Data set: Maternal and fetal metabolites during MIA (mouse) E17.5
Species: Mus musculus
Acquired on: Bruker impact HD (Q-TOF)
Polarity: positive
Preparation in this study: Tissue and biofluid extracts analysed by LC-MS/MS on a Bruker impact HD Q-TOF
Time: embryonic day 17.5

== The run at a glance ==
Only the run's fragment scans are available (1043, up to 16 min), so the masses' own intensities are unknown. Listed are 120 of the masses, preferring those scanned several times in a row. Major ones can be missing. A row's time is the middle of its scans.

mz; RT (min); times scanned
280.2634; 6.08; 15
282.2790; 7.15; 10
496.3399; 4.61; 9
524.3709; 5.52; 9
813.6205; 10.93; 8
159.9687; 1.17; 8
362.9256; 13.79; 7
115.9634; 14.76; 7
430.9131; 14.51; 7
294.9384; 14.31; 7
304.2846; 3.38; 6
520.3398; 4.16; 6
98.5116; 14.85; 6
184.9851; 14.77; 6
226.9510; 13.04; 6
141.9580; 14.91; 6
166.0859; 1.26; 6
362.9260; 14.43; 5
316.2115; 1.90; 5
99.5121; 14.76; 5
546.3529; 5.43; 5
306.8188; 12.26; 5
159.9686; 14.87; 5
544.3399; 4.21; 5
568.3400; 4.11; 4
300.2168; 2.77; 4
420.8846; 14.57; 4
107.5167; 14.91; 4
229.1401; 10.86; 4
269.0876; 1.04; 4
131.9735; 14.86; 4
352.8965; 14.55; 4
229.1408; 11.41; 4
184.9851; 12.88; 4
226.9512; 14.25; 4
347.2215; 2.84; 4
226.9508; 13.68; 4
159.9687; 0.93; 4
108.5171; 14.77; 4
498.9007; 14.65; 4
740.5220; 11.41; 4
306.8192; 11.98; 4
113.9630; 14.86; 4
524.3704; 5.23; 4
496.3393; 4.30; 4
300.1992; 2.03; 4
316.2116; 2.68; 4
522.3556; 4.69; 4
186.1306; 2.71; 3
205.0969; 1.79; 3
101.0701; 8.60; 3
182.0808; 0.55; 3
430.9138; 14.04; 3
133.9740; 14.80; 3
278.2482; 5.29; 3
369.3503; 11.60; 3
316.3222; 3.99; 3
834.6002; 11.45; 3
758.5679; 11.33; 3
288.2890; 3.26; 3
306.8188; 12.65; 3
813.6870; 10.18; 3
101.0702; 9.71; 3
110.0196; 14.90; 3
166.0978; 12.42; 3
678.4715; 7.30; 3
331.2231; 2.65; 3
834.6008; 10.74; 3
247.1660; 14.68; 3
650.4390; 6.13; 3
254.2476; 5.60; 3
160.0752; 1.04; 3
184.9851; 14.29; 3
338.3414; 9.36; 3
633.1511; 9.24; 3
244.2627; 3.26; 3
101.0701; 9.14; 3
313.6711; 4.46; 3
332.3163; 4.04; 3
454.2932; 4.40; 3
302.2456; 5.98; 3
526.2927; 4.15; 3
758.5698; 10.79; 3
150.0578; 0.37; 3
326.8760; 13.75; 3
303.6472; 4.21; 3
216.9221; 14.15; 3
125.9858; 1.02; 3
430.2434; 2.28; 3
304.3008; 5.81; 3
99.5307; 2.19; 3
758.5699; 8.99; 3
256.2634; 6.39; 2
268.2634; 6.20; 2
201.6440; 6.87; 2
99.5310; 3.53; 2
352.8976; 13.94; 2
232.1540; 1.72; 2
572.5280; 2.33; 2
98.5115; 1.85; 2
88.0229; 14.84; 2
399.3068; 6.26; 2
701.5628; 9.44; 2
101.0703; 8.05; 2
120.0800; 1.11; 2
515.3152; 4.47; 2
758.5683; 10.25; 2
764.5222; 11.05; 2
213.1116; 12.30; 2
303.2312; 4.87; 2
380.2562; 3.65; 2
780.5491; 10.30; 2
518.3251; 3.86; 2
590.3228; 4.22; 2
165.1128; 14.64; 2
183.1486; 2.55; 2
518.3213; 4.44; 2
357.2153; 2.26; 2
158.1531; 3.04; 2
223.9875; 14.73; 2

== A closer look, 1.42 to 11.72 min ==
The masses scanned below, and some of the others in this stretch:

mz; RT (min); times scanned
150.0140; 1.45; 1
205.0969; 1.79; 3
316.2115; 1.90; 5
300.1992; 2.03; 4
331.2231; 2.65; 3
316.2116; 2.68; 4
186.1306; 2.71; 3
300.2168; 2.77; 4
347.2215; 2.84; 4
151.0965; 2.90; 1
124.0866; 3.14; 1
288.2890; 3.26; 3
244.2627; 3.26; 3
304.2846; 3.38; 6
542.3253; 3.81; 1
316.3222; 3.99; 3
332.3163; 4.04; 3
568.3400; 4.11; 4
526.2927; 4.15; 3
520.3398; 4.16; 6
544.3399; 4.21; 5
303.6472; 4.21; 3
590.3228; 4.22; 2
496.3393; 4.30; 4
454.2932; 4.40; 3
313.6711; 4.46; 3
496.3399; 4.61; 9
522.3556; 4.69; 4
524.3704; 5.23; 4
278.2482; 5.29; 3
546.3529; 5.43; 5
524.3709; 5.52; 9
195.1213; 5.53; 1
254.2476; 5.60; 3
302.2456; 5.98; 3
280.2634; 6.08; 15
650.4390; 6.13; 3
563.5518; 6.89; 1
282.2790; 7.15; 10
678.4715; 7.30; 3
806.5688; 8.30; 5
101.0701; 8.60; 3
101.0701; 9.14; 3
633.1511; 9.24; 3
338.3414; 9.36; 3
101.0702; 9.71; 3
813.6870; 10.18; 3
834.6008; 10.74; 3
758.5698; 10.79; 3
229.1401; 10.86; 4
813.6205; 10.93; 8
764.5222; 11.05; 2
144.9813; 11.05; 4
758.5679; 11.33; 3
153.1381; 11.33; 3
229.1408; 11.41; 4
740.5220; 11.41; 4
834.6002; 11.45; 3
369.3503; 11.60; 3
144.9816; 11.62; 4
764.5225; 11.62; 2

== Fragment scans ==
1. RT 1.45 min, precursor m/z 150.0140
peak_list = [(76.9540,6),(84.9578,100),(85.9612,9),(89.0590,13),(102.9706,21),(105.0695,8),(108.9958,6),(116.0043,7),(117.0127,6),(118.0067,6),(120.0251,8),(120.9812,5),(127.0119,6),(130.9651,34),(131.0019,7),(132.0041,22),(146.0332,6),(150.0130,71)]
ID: Neutral losses: H2O to 132.0041.

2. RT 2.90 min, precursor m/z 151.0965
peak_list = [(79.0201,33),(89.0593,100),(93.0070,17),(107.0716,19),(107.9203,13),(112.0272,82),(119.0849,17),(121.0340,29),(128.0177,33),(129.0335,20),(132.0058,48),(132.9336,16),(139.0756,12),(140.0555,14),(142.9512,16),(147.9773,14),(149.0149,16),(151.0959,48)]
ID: Likely formula C6H14O4 ([M+H]+, ion C6H15O4+).

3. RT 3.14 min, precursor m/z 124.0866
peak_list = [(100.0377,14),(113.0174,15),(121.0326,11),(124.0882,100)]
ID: Best ion formula, uncertain: C6H10N3+.

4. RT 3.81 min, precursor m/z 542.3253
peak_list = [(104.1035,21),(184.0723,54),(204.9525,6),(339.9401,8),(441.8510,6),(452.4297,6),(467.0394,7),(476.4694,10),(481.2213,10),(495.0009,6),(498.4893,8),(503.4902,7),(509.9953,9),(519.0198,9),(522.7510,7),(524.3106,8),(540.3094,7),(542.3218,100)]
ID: Composition C28H49NO7P+; not identified further.

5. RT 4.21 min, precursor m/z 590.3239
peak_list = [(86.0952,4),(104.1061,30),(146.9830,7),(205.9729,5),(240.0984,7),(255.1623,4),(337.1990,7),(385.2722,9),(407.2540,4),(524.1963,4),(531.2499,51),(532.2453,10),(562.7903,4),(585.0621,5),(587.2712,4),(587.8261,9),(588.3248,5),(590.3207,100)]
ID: Probably LPC 22:6, C30H50NO7P, as [M+Na]+.
Assigned peaks:
  86.0952 C5H12N+
  104.1061 C5H14NO+
  531.2499 C27H41NaO7P+ (C3H9N lost)
  532.2453 C26H40NNaO7P+ (C4H10 lost)
  590.3207 C30H50NNaO7P+ precursor

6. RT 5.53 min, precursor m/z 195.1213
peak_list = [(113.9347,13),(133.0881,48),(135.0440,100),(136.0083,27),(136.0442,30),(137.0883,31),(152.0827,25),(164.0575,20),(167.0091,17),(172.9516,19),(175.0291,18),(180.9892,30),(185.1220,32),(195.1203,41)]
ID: Best ion formula, uncertain: C11H16NO2+. The selected precursor is its M+1 isotope peak.

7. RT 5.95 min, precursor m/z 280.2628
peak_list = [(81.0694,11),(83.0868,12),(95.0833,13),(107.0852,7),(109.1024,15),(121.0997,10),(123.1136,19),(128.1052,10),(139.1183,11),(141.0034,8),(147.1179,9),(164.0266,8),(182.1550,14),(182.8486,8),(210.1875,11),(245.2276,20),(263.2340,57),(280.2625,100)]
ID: Best ion formula, uncertain: C18H34NO+.

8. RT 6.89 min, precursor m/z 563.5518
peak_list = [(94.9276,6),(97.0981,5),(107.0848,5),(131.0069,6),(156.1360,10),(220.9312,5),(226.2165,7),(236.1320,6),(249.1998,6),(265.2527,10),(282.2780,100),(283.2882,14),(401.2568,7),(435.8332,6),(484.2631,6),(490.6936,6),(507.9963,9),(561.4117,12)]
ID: Best ion formula, uncertain: C36H71N2O2+. This ion alone may not settle the call.
Assigned peaks:
  107.0848 C8H11+
  226.2165 C14H28NO+
  265.2527 C18H33O+
  282.2780 C18H36NO+

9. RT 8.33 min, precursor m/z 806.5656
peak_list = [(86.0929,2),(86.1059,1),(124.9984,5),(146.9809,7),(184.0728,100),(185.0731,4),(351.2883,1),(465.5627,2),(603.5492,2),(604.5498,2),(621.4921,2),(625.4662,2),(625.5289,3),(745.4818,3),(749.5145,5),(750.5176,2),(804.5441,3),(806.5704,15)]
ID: Likely formula C46H80NO8P ([M+H]+, ion C46H81NO8P+). Class: Glycerophospholipids. This scan alone may not settle the call.
Assigned peaks:
  184.0728 C5H15NO4P+
  749.5145 C43H74O8P+ (C3H7N lost)
  806.5704 C46H81NO8P+ precursor

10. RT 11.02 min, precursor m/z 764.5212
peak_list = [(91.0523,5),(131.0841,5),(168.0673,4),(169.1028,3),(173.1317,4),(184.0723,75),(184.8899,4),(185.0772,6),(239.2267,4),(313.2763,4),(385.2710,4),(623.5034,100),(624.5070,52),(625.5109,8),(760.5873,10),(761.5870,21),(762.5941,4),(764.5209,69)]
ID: Composition C43H75NO8P+; not identified further. Class: Glycerophospholipids.
Assigned peaks:
  184.0723 C5H15NO4P+
  623.5034 C41H67O4+
  624.5070 C37H71NO4P+
  764.5209 C43H75NO8P+ precursor

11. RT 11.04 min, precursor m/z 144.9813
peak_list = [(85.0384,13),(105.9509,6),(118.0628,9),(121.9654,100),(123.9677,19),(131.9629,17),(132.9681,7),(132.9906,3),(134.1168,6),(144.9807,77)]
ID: Reads as inorganic or metal-containing ion. This scan alone may not settle the call.

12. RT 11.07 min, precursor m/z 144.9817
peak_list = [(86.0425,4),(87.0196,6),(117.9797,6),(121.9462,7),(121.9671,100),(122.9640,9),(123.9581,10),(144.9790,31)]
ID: Reads as inorganic or metal-containing ion.

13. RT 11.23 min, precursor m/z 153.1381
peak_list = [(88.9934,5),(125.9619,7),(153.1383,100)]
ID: Best ion formula, uncertain: C9H17N2+. This scan alone may not settle the call.

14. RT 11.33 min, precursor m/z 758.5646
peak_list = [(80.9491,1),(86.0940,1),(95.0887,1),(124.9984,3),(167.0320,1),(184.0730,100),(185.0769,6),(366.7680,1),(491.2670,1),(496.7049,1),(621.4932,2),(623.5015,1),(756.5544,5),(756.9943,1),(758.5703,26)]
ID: Tentatively the lipid PC 34:2 (C42H80NO8P, [M+H]+).
Assigned peaks:
  184.0730 C5H15NO4P+
  758.5703 C42H81NO8P+ precursor

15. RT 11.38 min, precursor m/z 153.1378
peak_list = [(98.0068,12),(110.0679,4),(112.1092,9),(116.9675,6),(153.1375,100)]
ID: Best ion formula, uncertain: C9H17N2+. This scan alone may not settle the call.

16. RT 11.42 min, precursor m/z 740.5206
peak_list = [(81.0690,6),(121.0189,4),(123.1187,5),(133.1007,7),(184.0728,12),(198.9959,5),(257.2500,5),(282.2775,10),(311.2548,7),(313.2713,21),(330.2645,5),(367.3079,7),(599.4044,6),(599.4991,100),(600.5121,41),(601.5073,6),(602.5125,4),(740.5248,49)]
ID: Best ion formula, uncertain: C41H75NO8P+. Class: Glycerophospholipids.
Assigned peaks:
  81.0690 C6H9+
  133.1007 C10H13+
  184.0728 C5H15NO4P+
  282.2775 C18H36NO+
  313.2713 C19H37O3+
  330.2645 C18H36NO4+
  599.4044 C33H60O7P+
  600.5121 C35H71NO4P+
  602.5125 C38H68NO4+
  740.5248 C41H75NO8P+ precursor

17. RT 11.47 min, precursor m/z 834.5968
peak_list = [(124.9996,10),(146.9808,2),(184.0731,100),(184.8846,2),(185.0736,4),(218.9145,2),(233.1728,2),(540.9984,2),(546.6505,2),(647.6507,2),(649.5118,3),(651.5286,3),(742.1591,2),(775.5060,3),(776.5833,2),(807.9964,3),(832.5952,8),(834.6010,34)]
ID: Fragments are those of a phosphatidylcholine. Mass fits PC 40:6, C48H84NO8P, as [M+H]+.
Assigned peaks:
  124.9996 C2H6O4P+
  184.0731 C5H15NO4P+

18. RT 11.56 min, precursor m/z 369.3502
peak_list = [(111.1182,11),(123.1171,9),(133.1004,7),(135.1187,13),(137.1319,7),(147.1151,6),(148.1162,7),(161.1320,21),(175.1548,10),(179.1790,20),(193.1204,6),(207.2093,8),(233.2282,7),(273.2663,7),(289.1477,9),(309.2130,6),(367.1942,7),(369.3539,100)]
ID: Composition C27H45+; not identified further. This scan alone may not settle the call.

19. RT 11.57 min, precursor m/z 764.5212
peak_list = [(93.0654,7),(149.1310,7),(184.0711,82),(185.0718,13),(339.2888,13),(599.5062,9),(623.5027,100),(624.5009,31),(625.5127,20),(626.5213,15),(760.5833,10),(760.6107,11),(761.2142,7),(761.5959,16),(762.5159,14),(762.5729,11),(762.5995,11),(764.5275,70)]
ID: Composition C43H75NO8P+; not identified further. Class: Glycerophospholipids.
Assigned peaks:
  339.2888 C21H39O3+
  623.5027 C41H67O4+
  764.5275 C43H75NO8P+ precursor

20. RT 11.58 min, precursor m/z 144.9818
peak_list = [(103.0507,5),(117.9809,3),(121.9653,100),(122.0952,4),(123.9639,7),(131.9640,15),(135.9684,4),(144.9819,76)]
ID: Reads as inorganic or metal-containing ion.

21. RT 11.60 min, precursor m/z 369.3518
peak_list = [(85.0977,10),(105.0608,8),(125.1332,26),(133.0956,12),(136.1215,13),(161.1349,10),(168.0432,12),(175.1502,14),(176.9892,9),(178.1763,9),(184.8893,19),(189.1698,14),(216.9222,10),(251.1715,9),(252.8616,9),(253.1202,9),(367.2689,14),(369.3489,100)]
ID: Composition C27H45+; not identified further. This scan alone may not settle the call.

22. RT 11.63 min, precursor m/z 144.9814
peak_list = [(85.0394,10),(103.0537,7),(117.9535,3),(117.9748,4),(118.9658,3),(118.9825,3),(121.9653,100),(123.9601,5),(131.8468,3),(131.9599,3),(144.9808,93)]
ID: Reads as inorganic or metal-containing ion.

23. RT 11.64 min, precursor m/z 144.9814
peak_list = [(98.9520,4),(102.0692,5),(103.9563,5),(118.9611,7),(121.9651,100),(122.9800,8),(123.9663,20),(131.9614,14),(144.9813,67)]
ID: Reads as inorganic or metal-containing ion.

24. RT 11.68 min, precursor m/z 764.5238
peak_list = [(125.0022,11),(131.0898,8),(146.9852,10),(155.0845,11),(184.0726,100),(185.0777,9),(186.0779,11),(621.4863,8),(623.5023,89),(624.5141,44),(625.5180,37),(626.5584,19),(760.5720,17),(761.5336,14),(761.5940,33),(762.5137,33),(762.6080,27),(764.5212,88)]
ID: Best ion formula, uncertain: C43H75NO8P+. Class: Glycerophospholipids.
Assigned peaks:
  146.9852 C4H4O4P+
  184.0726 C5H15NO4P+
  623.5023 C41H67O4+
  624.5141 C37H71NO4P+
  625.5180 C41H69O4+
  764.5212 C43H75NO8P+ precursor

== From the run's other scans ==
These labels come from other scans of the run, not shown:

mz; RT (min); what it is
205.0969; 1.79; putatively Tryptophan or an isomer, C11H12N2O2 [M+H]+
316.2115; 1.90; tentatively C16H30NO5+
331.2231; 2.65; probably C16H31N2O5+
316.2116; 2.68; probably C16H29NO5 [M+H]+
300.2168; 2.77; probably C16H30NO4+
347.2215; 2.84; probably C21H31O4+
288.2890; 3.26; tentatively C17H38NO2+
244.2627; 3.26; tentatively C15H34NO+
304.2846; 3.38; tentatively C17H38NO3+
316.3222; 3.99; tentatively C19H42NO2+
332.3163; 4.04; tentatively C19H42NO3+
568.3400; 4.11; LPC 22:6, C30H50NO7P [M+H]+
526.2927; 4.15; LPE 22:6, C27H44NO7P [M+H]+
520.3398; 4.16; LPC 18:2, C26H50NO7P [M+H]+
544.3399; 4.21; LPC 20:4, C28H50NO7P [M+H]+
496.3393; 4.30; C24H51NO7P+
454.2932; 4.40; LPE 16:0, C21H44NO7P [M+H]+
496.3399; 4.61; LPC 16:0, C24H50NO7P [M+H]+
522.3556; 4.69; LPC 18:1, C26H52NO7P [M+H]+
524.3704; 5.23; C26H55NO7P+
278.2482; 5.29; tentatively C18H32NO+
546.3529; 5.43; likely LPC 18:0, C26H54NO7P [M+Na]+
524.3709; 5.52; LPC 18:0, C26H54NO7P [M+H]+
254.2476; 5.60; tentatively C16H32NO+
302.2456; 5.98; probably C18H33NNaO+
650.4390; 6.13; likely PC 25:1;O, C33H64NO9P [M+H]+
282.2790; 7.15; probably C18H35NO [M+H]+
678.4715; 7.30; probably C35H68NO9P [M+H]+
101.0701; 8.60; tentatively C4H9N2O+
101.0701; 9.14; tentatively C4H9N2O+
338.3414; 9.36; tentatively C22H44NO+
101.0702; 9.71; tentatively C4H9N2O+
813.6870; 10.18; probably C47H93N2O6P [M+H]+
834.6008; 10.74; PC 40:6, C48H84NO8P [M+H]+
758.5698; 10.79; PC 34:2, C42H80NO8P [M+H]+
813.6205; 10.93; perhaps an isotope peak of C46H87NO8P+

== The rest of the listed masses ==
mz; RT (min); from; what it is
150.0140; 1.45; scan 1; unlabelled
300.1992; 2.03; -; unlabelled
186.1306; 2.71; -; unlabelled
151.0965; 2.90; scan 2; probably C6H14O4 [M+H]+
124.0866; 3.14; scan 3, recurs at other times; tentatively C6H10N3+ (perhaps background, or a peak's tail)
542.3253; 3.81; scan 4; probably C28H49NO7P+
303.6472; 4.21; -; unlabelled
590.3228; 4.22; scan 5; likely LPC 22:6, C30H50NO7P [M+Na]+
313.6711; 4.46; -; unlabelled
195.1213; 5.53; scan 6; perhaps an isotope peak of C11H16NO2+
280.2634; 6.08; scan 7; tentatively C18H34NO+
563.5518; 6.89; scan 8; tentatively C36H71N2O2+
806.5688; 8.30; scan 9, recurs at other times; probably C46H80NO8P [M+H]+ (perhaps background, or a peak's tail)
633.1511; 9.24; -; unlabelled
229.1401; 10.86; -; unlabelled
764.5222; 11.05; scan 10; C43H75NO8P+
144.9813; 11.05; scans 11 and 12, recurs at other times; probably an inorganic or metal-containing ion (perhaps background, or a peak's tail)
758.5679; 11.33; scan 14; tentatively PC 34:2, C42H80NO8P [M+H]+
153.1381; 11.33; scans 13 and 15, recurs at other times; tentatively C9H17N2+ (perhaps background, or a peak's tail)
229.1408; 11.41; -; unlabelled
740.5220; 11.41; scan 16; tentatively C41H75NO8P+
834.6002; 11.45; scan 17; PC 40:6, C48H84NO8P [M+H]+
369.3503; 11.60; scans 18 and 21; probably C27H45+
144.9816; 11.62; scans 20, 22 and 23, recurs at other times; probably an inorganic or metal-containing ion (perhaps background, or a peak's tail)
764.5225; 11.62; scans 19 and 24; C43H75NO8P+